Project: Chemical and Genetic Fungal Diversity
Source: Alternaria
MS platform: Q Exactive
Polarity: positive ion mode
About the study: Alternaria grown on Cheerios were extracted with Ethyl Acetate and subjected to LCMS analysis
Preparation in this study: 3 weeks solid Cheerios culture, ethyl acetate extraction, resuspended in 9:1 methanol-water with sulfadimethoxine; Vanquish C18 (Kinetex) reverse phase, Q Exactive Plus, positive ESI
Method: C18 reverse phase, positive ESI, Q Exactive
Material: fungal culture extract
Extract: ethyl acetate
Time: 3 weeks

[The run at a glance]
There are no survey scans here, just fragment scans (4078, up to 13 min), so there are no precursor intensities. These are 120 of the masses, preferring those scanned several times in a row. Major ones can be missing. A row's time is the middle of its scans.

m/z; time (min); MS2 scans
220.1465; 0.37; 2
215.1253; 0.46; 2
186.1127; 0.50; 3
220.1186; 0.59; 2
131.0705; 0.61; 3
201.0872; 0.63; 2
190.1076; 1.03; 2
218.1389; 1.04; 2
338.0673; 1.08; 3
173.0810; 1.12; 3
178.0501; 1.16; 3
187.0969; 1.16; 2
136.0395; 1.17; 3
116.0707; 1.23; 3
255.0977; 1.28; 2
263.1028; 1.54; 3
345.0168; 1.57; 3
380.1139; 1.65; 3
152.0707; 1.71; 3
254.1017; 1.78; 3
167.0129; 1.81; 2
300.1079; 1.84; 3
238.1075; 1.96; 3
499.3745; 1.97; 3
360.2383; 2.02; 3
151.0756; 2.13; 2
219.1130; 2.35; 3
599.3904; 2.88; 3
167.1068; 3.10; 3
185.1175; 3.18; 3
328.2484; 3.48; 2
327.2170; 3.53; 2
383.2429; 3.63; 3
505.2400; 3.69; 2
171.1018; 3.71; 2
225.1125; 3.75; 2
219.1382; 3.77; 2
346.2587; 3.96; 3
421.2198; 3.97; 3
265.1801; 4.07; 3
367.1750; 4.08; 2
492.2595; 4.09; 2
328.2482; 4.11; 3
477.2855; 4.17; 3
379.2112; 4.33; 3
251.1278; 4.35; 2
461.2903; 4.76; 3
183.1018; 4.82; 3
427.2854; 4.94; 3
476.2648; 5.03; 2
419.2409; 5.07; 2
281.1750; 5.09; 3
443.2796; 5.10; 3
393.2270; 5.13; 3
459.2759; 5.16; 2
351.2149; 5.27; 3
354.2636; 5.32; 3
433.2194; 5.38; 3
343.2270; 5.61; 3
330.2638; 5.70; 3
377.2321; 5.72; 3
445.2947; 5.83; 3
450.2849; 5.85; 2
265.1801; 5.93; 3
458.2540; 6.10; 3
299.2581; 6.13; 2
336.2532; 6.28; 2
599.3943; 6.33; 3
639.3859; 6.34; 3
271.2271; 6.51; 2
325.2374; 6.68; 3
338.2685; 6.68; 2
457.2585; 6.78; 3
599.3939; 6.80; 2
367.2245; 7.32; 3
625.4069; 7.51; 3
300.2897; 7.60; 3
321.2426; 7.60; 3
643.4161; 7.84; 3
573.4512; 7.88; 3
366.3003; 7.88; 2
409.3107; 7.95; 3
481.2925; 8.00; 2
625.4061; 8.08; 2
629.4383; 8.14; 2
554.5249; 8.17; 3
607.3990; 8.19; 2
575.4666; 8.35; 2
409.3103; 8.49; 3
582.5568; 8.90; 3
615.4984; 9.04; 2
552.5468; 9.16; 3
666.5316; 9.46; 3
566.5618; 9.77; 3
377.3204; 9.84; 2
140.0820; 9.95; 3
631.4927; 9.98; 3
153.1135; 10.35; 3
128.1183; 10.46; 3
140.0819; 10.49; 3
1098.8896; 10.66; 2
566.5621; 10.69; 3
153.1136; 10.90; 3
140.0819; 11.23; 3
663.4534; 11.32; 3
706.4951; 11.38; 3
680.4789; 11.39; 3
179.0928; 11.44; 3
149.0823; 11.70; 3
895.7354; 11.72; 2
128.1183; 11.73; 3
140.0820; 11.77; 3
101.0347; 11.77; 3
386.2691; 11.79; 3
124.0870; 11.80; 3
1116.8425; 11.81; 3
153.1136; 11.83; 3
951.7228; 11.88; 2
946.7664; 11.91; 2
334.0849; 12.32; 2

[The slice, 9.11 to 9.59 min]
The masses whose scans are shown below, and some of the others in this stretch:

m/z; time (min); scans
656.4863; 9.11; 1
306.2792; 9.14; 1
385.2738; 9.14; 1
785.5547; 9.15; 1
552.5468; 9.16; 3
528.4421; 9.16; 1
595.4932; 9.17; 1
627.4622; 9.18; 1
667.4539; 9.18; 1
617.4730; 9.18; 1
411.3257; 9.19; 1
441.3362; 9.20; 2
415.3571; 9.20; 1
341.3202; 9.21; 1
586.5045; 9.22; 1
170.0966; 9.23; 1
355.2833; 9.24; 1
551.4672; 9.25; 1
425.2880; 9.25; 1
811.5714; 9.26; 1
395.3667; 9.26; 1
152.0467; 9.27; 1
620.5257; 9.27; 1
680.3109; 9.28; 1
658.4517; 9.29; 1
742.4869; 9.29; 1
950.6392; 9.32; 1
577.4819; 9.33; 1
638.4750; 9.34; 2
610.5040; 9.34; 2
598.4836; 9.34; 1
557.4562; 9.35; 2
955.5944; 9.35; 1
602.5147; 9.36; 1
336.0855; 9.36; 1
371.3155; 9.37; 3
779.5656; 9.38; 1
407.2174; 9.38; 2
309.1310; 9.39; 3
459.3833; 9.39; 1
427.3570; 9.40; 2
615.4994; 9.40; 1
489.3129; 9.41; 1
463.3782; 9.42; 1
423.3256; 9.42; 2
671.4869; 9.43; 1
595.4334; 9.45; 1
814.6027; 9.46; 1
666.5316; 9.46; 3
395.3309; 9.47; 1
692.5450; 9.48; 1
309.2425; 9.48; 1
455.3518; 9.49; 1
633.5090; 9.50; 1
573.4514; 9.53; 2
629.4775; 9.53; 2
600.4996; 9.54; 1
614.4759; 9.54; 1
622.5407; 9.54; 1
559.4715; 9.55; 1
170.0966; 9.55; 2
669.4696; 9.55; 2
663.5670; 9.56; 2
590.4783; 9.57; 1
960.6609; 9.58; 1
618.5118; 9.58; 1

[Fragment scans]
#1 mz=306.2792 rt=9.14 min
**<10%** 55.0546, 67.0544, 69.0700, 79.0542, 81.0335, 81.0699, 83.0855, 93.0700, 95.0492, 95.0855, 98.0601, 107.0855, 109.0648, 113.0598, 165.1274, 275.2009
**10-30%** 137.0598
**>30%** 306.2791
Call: By mass alone: 165.1274 C11H17O+, 109.0648 C7H9O+, 107.0855 C8H11+, 98.0601 C5H8NO+, 95.0855 C7H11+, 95.0492 C6H7O+, 93.0700 C7H9+, 83.0855 C6H11+, 81.0699 C6H9+, 81.0335 C5H5O+, 79.0542 C6H7+, 69.0700 C5H9+, 67.0544 C5H7+, 55.0546 C4H7+.

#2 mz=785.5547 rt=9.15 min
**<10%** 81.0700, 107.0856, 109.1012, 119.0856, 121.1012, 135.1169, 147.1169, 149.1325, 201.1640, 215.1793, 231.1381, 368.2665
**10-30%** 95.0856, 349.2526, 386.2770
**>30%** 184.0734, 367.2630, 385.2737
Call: By mass alone: 149.1325 C11H17+, 147.1169 C11H15+, 135.1169 C10H15+, 119.0856 C9H11+, 109.1012 C8H13+, 107.0856 C8H11+, 95.0856 C7H11+, 81.0700 C6H9+.

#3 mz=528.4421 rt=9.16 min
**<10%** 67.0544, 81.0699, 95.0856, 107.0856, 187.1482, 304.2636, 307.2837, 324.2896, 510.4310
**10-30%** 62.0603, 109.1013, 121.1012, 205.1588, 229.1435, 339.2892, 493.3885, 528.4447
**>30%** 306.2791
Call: Level 4: C34H57NO3 | [M+H]+.
Peak assignments: 62.0603 C2H8NO+ | 67.0544 C5H7+ | 81.0699 C6H9+ | 95.0856 C7H11+ | 107.0856 C8H11+ | 109.1013 C8H13+ | 187.1482 C14H19+ | 205.1588 C14H21O+ | 304.2636 C20H34NO+ | 306.2791 C20H36NO+ | 324.2896 C20H38NO2+ | 339.2892 C21H39O3+ | 510.4310 C34H56NO2+ | 528.4447 C34H58NO3+ (precursor)

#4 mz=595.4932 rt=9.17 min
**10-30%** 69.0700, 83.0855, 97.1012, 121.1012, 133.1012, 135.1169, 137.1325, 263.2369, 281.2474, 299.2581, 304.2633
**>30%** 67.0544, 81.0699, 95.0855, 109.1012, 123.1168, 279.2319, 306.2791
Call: Likely formula C36H66O6 ([M+H]+, ion C36H67O6+). Estimated probability 0.79.
Peak assignments: 67.0544 C5H7+ | 69.0700 C5H9+ | 81.0699 C6H9+ | 83.0855 C6H11+ | 95.0855 C7H11+ | 97.1012 C7H13+ | 109.1012 C8H13+ | 123.1168 C9H15+ | 135.1169 C10H15+ | 137.1325 C10H17+ | 263.2369 C18H31O+ | 279.2319 C18H31O2+ | 281.2474 C18H33O2+ | 299.2581 C18H35O3+

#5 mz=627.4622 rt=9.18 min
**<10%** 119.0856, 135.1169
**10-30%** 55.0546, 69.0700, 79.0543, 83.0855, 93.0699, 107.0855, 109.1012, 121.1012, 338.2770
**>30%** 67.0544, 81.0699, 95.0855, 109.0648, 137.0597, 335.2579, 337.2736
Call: Ion formula probably C39H63O6+. A better scan would help confirm this. Estimated probability 0.78.
Peak assignments: 55.0546 C4H7+ | 67.0544 C5H7+ | 69.0700 C5H9+ | 79.0543 C6H7+ | 81.0699 C6H9+ | 83.0855 C6H11+ | 93.0699 C7H9+ | 95.0855 C7H11+ | 107.0855 C8H11+ | 109.0648 C7H9O+ | 109.1012 C8H13+ | 119.0856 C9H11+ | 135.1169 C10H15+ | 137.0597 C8H9O2+ | 335.2579 C21H35O3+ | 337.2736 C21H37O3+

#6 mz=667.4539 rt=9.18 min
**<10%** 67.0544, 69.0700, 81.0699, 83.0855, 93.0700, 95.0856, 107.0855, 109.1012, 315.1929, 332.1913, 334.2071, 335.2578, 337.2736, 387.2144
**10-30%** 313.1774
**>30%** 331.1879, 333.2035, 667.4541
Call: Candidate ion formulas, none certain: C39H64NaO7+, score 0.19. By mass alone: 109.1012 C8H13+, 107.0855 C8H11+, 95.0856 C7H11+, 93.0700 C7H9+, 83.0855 C6H11+, 81.0699 C6H9+, 69.0700 C5H9+, 67.0544 C5H7+.

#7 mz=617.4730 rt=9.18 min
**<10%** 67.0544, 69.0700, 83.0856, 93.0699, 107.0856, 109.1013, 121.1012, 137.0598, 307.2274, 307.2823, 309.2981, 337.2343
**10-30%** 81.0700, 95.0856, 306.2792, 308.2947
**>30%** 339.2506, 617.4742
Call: Elutes with scan 4, and together they fit one molecule, C36H66O6, as [M+H]+ there and [M+Na]+ here. That would make the ion C36H66NaO6+.
Peak assignments: 67.0544 C5H7+ | 69.0700 C5H9+ | 81.0700 C6H9+ | 83.0856 C6H11+ | 93.0699 C7H9+ | 95.0856 C7H11+ | 107.0856 C8H11+ | 109.1013 C8H13+ | 137.0598 C8H9O2+ | 307.2274 C19H31O3+ | 337.2343 C18H34NaO4+ | 339.2506 C18H36NaO4+ | 617.4742 C36H66NaO6+ (precursor)

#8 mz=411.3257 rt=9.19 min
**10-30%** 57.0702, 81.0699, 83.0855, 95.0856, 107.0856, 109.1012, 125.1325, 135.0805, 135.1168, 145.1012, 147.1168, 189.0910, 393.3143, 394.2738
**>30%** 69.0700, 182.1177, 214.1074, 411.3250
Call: Composition C28H43O2+; not identified further. A better scan would help confirm this. Estimated probability 0.97.
Chance of each structure for C28H44O3 [M+H-H2O]+: Ergosterol peroxide, CC(C)C(C)C=CC(C)C1CCC2C1(C)CCC1C23C=CC2(CC(O)CCC12C)OO3 8% | CC(C)C(C)C=CC(C)C1CCC2C(=CC3OOCC4=C3CC(O)CC4)CCCC21C 4% | other 88%
Peak assignments: 57.0702 C4H9+ | 69.0700 C5H9+ | 81.0699 C6H9+ | 83.0855 C6H11+ | 95.0856 C7H11+ | 107.0856 C8H11+ | 109.1012 C8H13+ | 125.1325 C9H17+ | 135.0805 C9H11O+ | 135.1168 C10H15+ | 145.1012 C11H13+ | 147.1168 C11H15+ | 189.0910 C12H13O2+ | 393.3143 C28H41O+ | 411.3250 C28H43O2+ (precursor)

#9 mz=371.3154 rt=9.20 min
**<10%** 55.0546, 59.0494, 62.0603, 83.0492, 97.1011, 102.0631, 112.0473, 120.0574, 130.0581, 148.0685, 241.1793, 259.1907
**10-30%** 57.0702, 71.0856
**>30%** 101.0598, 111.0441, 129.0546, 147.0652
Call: [M+H]+, C22H42O4, CCCCC(CC)COC(=O)CCCCC(=O)OCC(CC)CCCC, Di(2-ethylhexyl) adipate [level 2].
Peak assignments: 55.0546 C4H7+ | 57.0702 C4H9+ (piece *CCCC) | 59.0494 C3H7O+ | 71.0856 C5H11+ | 83.0492 C5H7O+ | 101.0598 C5H9O2+ | 111.0441 C6H7O2+ | 129.0546 C6H9O3+ | 147.0652 C6H11O4+ | 241.1793 C14H25O3+ (piece *C(=O)CCCCC(=O)OCC(CC)CCCC) | 259.1907 C14H27O4+ (piece *OC(=O)CCCCC(=O)OCC(CC)CCCC)

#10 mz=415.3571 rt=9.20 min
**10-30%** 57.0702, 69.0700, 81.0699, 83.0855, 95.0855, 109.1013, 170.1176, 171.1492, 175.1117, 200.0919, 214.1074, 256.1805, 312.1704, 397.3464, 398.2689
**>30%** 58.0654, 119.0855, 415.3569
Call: Likely formula C28H46O2 ([M+H]+, ion C28H47O2+). Estimated probability 0.80.
Chance of each structure for C28H46O2 [M+H]+: CC(C)C(C)CCC(C)C1CCC2C3C(C=O)=C4CC(O)CCC4(C)C3CCC12C 10% | CCC(CCCC1CCC2C3C(=O)C=C4CC(O)CCC4(C)C3CCC12C)C(C)C 3% | other 87%
Peak assignments: 57.0702 C4H9+ | 69.0700 C5H9+ | 81.0699 C6H9+ | 83.0855 C6H11+ | 95.0855 C7H11+ | 109.1013 C8H13+ | 119.0855 C9H11+ | 175.1117 C12H15O+ | 397.3464 C28H45O+ | 415.3569 C28H47O2+ (precursor)

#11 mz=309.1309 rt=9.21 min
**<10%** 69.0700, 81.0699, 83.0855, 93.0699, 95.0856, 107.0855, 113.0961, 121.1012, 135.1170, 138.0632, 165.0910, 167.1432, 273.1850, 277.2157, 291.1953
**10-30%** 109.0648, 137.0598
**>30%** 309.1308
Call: Ion formula probably C14H22NaO6+. Estimated probability 0.56.
Peak assignments: 69.0700 C5H9+ | 81.0699 C6H9+ | 83.0855 C6H11+ | 93.0699 C7H9+ | 95.0856 C7H11+ | 107.0855 C8H11+ | 109.0648 C7H9O+ | 113.0961 C7H13O+ | 135.1170 C10H15+ | 137.0598 C8H9O2+ | 165.0910 C10H13O2+ | 167.1432 C11H19O+ | 309.1308 C14H22NaO6+ (precursor)

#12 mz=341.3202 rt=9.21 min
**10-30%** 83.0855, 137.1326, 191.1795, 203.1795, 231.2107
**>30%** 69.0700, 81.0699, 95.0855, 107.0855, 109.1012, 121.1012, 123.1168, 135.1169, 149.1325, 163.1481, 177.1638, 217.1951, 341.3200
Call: Composition C25H41+; not identified further. Estimated probability 1.00.
Peak assignments: 69.0700 C5H9+ | 81.0699 C6H9+ | 83.0855 C6H11+ | 95.0855 C7H11+ | 107.0855 C8H11+ | 109.1012 C8H13+ | 123.1168 C9H15+ | 135.1169 C10H15+ | 137.1326 C10H17+ | 149.1325 C11H17+ | 163.1481 C12H19+ | 177.1638 C13H21+ | 191.1795 C14H23+ | 203.1795 C15H23+ | 217.1951 C16H25+ | 231.2107 C17H27+ | 341.3200 C25H41+ (precursor)

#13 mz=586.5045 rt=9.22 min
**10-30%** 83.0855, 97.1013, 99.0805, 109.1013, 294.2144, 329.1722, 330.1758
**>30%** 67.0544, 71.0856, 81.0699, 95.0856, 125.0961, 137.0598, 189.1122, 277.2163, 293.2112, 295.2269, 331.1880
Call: Likely formula C34H64O6 ([M+NH4]+, ion C34H68NO6+). A better scan would help confirm this. Estimated probability 0.90.
Peak assignments: 67.0544 C5H7+ | 71.0856 C5H11+ | 81.0699 C6H9+ | 83.0855 C6H11+ | 95.0856 C7H11+ | 97.1013 C7H13+ | 99.0805 C6H11O+ | 109.1013 C8H13+ | 125.0961 C8H13O+ | 137.0598 C8H9O2+ | 189.1122 C9H17O4+ | 277.2163 C18H29O2+ | 293.2112 C18H29O3+ | 295.2269 C18H31O3+

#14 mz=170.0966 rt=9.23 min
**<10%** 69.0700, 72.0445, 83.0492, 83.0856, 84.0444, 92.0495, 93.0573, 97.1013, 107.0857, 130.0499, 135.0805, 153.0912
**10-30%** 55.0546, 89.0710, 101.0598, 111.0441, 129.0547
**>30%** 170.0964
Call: Composition C12H12N+; not identified further.

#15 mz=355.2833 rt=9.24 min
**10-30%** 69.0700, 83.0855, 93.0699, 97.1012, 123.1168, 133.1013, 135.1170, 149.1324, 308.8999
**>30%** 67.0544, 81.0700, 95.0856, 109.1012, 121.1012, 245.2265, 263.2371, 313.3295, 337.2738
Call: Composition C21H39O4+; not identified further. Estimated probability 1.00.
Peak assignments: 67.0544 C5H7+ | 69.0700 C5H9+ | 81.0700 C6H9+ | 83.0855 C6H11+ | 93.0699 C7H9+ | 95.0856 C7H11+ | 97.1012 C7H13+ | 109.1012 C8H13+ | 123.1168 C9H15+ | 135.1170 C10H15+ | 149.1324 C11H17+ | 245.2265 C18H29+ | 263.2371 C18H31O+ | 337.2738 C21H37O3+

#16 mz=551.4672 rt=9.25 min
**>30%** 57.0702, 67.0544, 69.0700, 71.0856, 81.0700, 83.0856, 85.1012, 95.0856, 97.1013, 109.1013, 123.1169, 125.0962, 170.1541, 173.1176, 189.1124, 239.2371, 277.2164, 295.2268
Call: Appears at about the same time as scan 13, and the two masses fit one molecule, C34H64O6, as [M+NH4]+ there and [M+H-H2O]+ here. Without that clue: By mass alone: 173.1176 C9H17O3+, 170.1541 C10H20NO+, 125.0962 C8H13O+, 123.1169 C9H15+, 109.1013 C8H13+, 97.1013 C7H13+, 95.0856 C7H11+, 85.1012 C6H13+, 83.0856 C6H11+, 81.0700 C6H9+, 71.0856 C5H11+, 69.0700 C5H9+, 67.0544 C5H7+, 57.0702 C4H9+.

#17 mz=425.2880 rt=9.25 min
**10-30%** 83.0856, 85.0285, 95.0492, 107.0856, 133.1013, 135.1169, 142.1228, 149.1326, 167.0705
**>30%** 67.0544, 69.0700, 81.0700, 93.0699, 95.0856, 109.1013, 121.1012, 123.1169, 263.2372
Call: Composition C24H41O6+; not identified further. Estimated probability 1.00.
Peak assignments: 67.0544 C5H7+ | 69.0700 C5H9+ | 81.0700 C6H9+ | 83.0856 C6H11+ | 85.0285 C4H5O2+ | 93.0699 C7H9+ | 95.0492 C6H7O+ | 95.0856 C7H11+ | 107.0856 C8H11+ | 109.1013 C8H13+ | 123.1169 C9H15+ | 135.1169 C10H15+ | 149.1326 C11H17+ | 167.0705 C9H11O3+ | 263.2372 C18H31O+

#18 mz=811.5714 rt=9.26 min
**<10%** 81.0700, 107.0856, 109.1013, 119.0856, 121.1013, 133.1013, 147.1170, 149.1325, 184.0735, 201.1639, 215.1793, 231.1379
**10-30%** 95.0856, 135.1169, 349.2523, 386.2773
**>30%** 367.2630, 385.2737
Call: By mass alone: 149.1325 C11H17+, 147.1170 C11H15+, 135.1169 C10H15+, 119.0856 C9H11+, 109.1013 C8H13+, 107.0856 C8H11+, 95.0856 C7H11+, 81.0700 C6H9+.

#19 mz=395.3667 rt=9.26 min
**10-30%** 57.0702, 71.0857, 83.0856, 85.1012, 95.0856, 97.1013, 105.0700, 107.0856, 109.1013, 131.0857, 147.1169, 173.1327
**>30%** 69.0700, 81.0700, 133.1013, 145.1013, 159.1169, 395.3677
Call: Likely formula C29H50O2 ([M+H-2H2O]+, ion C29H47+). Estimated probability 0.86.
Peak assignments: 57.0702 C4H9+ | 69.0700 C5H9+ | 71.0857 C5H11+ | 81.0700 C6H9+ | 83.0856 C6H11+ | 85.1012 C6H13+ | 95.0856 C7H11+ | 97.1013 C7H13+ | 105.0700 C8H9+ | 107.0856 C8H11+ | 109.1013 C8H13+ | 131.0857 C10H11+ | 145.1013 C11H13+ | 147.1169 C11H15+ | 159.1169 C12H15+ | 173.1327 C13H17+ | 395.3677 C29H47+ (precursor)

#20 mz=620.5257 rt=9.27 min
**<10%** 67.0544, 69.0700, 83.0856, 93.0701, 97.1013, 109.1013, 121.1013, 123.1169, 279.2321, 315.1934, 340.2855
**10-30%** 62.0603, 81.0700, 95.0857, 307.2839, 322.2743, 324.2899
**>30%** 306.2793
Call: Ion formula probably C38H70NO5+. Estimated probability 0.87.
Peak assignments: 62.0603 C2H8NO+ | 67.0544 C5H7+ | 69.0700 C5H9+ | 81.0700 C6H9+ | 83.0856 C6H11+ | 93.0701 C7H9+ | 95.0857 C7H11+ | 97.1013 C7H13+ | 109.1013 C8H13+ | 123.1169 C9H15+ | 279.2321 C18H31O2+ | 306.2793 C20H36NO+ | 322.2743 C20H36NO2+ | 324.2899 C20H38NO2+ | 340.2855 C20H38NO3+

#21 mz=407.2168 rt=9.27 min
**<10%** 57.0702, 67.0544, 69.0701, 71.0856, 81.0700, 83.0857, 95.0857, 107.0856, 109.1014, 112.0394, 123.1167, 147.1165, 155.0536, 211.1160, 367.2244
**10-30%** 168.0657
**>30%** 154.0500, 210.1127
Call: By mass alone: 168.0657 C8H10NO3+, 154.0500 C7H8NO3+, 69.0701 C5H9+.

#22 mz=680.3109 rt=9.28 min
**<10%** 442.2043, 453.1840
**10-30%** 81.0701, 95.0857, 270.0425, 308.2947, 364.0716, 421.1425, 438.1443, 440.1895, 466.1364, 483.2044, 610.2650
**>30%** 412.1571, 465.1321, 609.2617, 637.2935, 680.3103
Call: By mass alone: 95.0857 C7H11+, 81.0701 C6H9+.

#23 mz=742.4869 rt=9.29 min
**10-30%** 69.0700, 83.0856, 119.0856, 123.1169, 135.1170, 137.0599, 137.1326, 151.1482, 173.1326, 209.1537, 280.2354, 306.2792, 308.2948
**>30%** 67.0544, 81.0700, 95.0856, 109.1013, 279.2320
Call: Candidate ion formulas, none certain: C36H73NO12P+, score 0.46. By mass alone: 173.1326 C13H17+, 151.1482 C11H19+, 137.1326 C10H17+, 137.0599 C8H9O2+, 135.1170 C10H15+, 123.1169 C9H15+, 119.0856 C9H11+, 109.1013 C8H13+, 95.0856 C7H11+, 83.0856 C6H11+, 81.0700 C6H9+, 69.0700 C5H9+, 67.0544 C5H7+.

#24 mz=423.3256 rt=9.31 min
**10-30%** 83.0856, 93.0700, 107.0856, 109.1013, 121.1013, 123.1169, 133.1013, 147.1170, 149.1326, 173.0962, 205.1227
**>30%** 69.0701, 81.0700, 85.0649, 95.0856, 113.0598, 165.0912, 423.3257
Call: Ion formula probably C29H43O2+. Estimated probability 0.81. Likely class: Prenol lipids.
Chance of each structure: CC(C)=CCCC(C)=CC=CC(C)=CCCC1(C)CCc2c(C)c(O)c(C)c(C)c2O1 as [M+H]+ 14% | Vatiquinone, CC(C)=CCCC(C)=CCCC(C)=CCCC(C)(O)CCC1=C(C)C(=O)C(C)=C(C)C1=O as [M+H-H2O]+ 7% | other 79%
Peak assignments: 69.0701 C5H9+ | 81.0700 C6H9+ | 83.0856 C6H11+ | 85.0649 C5H9O+ | 93.0700 C7H9+ | 95.0856 C7H11+ | 107.0856 C8H11+ | 109.1013 C8H13+ | 113.0598 C6H9O2+ | 123.1169 C9H15+ | 147.1170 C11H15+ | 149.1326 C11H17+ | 165.0912 C10H13O2+ | 173.0962 C12H13O+ | 205.1227 C13H17O2+ | 423.3257 C29H43O2+ (precursor)

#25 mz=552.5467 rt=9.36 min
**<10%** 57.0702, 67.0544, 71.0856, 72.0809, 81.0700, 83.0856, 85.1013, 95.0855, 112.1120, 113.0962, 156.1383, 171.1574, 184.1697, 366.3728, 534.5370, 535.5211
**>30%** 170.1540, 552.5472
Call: Likely formula C34H69N3O2 ([M+H]+, ion C34H70N3O2+). Estimated probability 0.80. Likely class: Fatty Acyls.
Chance of each structure for C34H69N3O2 [M+H]+: CCCCCCCCCCCCCCCCCCCC(=O)NCCCCNCCCNC(=O)CCCCCC (in silico) 12% | other 88%
Peak assignments: 113.0962 C7H13O+ | 156.1383 C9H18NO+ | 170.1540 C10H20NO+ | 184.1697 C11H22NO+ | 366.3728 C24H48NO+ | 552.5472 C34H70N3O2+ (precursor)

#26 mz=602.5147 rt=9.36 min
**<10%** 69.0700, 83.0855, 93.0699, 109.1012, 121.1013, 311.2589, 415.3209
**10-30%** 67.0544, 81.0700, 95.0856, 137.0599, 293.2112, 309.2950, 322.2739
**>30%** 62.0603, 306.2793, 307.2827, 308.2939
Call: Ion formula probably C38H68NO4+. Another ion of the same compound would help confirm this. Estimated probability 0.81.
Peak assignments: 62.0603 C2H8NO+ | 67.0544 C5H7+ | 69.0700 C5H9+ | 81.0700 C6H9+ | 83.0855 C6H11+ | 93.0699 C7H9+ | 95.0856 C7H11+ | 109.1012 C8H13+ | 137.0599 C8H9O2+ | 293.2112 C18H29O3+ | 306.2793 C20H36NO+ | 308.2939 C20H38NO+ | 311.2589 C19H35O3+ | 322.2739 C20H36NO2+ | 415.3209 C27H43O3+

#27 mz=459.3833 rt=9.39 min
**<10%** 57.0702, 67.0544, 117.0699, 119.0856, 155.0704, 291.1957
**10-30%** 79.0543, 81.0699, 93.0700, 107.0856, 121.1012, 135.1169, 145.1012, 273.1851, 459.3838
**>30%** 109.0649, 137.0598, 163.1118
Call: Composition C30H51O3+; not identified further. Estimated probability 0.94.
Peak assignments: 57.0702 C4H9+ | 67.0544 C5H7+ | 79.0543 C6H7+ | 81.0699 C6H9+ | 93.0700 C7H9+ | 107.0856 C8H11+ | 109.0649 C7H9O+ | 117.0699 C9H9+ | 119.0856 C9H11+ | 135.1169 C10H15+ | 137.0598 C8H9O2+ | 145.1012 C11H13+ | 155.0704 C8H11O3+ | 163.1118 C11H15O+ | 273.1851 C18H25O2+ | 291.1957 C18H27O3+ | 459.3838 C30H51O3+ (precursor)

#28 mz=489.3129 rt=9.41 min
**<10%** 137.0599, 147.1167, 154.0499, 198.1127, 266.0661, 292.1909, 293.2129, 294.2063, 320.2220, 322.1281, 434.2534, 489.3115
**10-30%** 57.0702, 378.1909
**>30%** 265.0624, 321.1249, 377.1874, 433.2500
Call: Likely formula C29H45O4P ([M+H]+, ion C29H46O4P+). Estimated probability 0.96.
Peak assignments: 57.0702 C4H9+ | 265.0624 C13H14O4P+ | 321.1249 C17H22O4P+ | 377.1874 C21H30O4P+ | 433.2500 C25H38O4P+ | 489.3115 C29H46O4P+ (precursor)

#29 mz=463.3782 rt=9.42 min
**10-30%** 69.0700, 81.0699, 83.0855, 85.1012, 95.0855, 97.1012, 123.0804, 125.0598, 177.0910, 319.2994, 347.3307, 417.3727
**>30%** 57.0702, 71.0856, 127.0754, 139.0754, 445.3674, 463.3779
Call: Composition C29H51O4+; not identified further. Estimated probability 0.98.
Peak assignments: 57.0702 C4H9+ | 69.0700 C5H9+ | 71.0856 C5H11+ | 81.0699 C6H9+ | 83.0855 C6H11+ | 85.1012 C6H13+ | 95.0855 C7H11+ | 97.1012 C7H13+ | 123.0804 C8H11O+ | 125.0598 C7H9O2+ | 127.0754 C7H11O2+ | 139.0754 C8H11O2+ | 177.0910 C11H13O2+ | 319.2994 C22H39O+ | 347.3307 C24H43O+ | 417.3727 C28H49O2+ | 445.3674 C29H49O3+ | 463.3779 C29H51O4+ (precursor)

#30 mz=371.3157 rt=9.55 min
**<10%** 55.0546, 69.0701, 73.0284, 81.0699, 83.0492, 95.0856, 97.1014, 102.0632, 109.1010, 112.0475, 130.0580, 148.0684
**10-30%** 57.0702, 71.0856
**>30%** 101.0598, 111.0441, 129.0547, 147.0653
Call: Di(2-ethylhexyl) adipate, C22H42O4, [M+H]+, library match (level 2). SMILES CCCCC(CC)COC(=O)CCCCC(=O)OCC(CC)CCCC.
Peak assignments: 55.0546 C4H7+ | 57.0702 C4H9+ (piece *CCCC) | 69.0701 C5H9+ | 71.0856 C5H11+ | 101.0598 C5H9O2+ | 111.0441 C6H7O2+ | 129.0547 C6H9O3+ | 147.0653 C6H11O4+

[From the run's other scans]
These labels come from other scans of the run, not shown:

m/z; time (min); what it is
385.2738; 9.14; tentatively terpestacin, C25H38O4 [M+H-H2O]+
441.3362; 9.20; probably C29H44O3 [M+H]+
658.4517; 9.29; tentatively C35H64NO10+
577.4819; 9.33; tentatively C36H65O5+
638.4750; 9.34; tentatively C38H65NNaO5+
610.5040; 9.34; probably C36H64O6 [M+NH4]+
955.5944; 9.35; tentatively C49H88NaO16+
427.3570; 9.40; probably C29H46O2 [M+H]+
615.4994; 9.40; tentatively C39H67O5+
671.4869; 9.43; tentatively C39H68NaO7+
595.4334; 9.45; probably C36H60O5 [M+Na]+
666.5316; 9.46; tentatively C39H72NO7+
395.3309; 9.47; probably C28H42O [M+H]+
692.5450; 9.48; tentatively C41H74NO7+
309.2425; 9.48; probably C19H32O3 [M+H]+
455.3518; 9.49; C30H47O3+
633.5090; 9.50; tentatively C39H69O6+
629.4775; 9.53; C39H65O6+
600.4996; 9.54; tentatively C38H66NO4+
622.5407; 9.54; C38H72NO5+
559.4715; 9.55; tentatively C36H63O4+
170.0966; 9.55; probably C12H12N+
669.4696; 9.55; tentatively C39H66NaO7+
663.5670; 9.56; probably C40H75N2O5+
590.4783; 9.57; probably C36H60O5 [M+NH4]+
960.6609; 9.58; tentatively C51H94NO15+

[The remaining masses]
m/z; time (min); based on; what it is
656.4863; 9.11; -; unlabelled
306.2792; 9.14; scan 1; unlabelled
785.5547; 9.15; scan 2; unlabelled
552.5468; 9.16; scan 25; probably C34H69N3O2 [M+H]+
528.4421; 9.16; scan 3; probably C34H57NO3 [M+H]+
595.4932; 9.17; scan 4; probably C36H66O6 [M+H]+
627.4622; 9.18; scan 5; tentatively C39H63O6+
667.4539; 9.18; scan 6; unlabelled
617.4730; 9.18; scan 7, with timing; probably [M+Na]+ of the molecule that gives 595.4932 (C36H66O6)
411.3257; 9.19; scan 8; probably C28H43O2+
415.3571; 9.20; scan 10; probably C28H46O2 [M+H]+
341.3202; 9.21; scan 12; C25H41+
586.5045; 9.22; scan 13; probably C34H64O6 [M+NH4]+
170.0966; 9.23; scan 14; probably C12H12N+
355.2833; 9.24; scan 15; C21H39O4+
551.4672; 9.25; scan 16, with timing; probably [M+H-H2O]+ of the molecule that gives 586.5045 (C34H64O6)
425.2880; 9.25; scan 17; C24H41O6+
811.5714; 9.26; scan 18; unlabelled
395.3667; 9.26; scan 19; probably C29H50O2 [M+H-2H2O]+
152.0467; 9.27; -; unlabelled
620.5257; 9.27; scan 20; tentatively C38H70NO5+
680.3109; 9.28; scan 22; unlabelled
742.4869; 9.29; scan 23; unlabelled
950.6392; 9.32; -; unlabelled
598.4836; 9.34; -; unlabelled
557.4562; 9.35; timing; probably [M+H-2H2O]+ of the molecule that gives 610.5040 (C36H64O6)
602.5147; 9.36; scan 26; tentatively C38H68NO4+
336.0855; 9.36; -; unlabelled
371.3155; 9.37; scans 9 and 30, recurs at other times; putatively Di(2-ethylhexyl) adipate, C22H42O4 [M+H]+, usually a lab contaminant (perhaps background, or a peak's tail)
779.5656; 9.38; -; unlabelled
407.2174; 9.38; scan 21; unlabelled
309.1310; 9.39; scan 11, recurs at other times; tentatively C14H22NaO6+ (perhaps background, or a peak's tail)
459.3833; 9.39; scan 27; C30H51O3+
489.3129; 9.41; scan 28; probably C29H45O4P [M+H]+
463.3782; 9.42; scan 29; C29H51O4+
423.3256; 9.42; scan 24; tentatively C29H43O2+
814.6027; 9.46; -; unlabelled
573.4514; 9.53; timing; probably [M+H]+ of the molecule that gives 590.4783 (C36H60O5)
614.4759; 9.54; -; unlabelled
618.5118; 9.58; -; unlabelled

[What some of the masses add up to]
- At 9.17 min, 2 masses probably come from one molecule, C36H66O6: 595.4932 [M+H]+ and 617.4730 [M+Na]+.
- At 9.22 min, 2 masses probably come from one molecule, C34H64O6: 586.5045 [M+NH4]+ and 551.4672 [M+H-H2O]+.
- At 9.34 min, 2 masses probably come from one molecule, C36H64O6: 610.5040 [M+NH4]+ and 557.4562 [M+H-2H2O]+.
- At 9.57 min, 2 masses probably come from one molecule, C36H60O5: 590.4783 [M+NH4]+ and 573.4514 [M+H]+.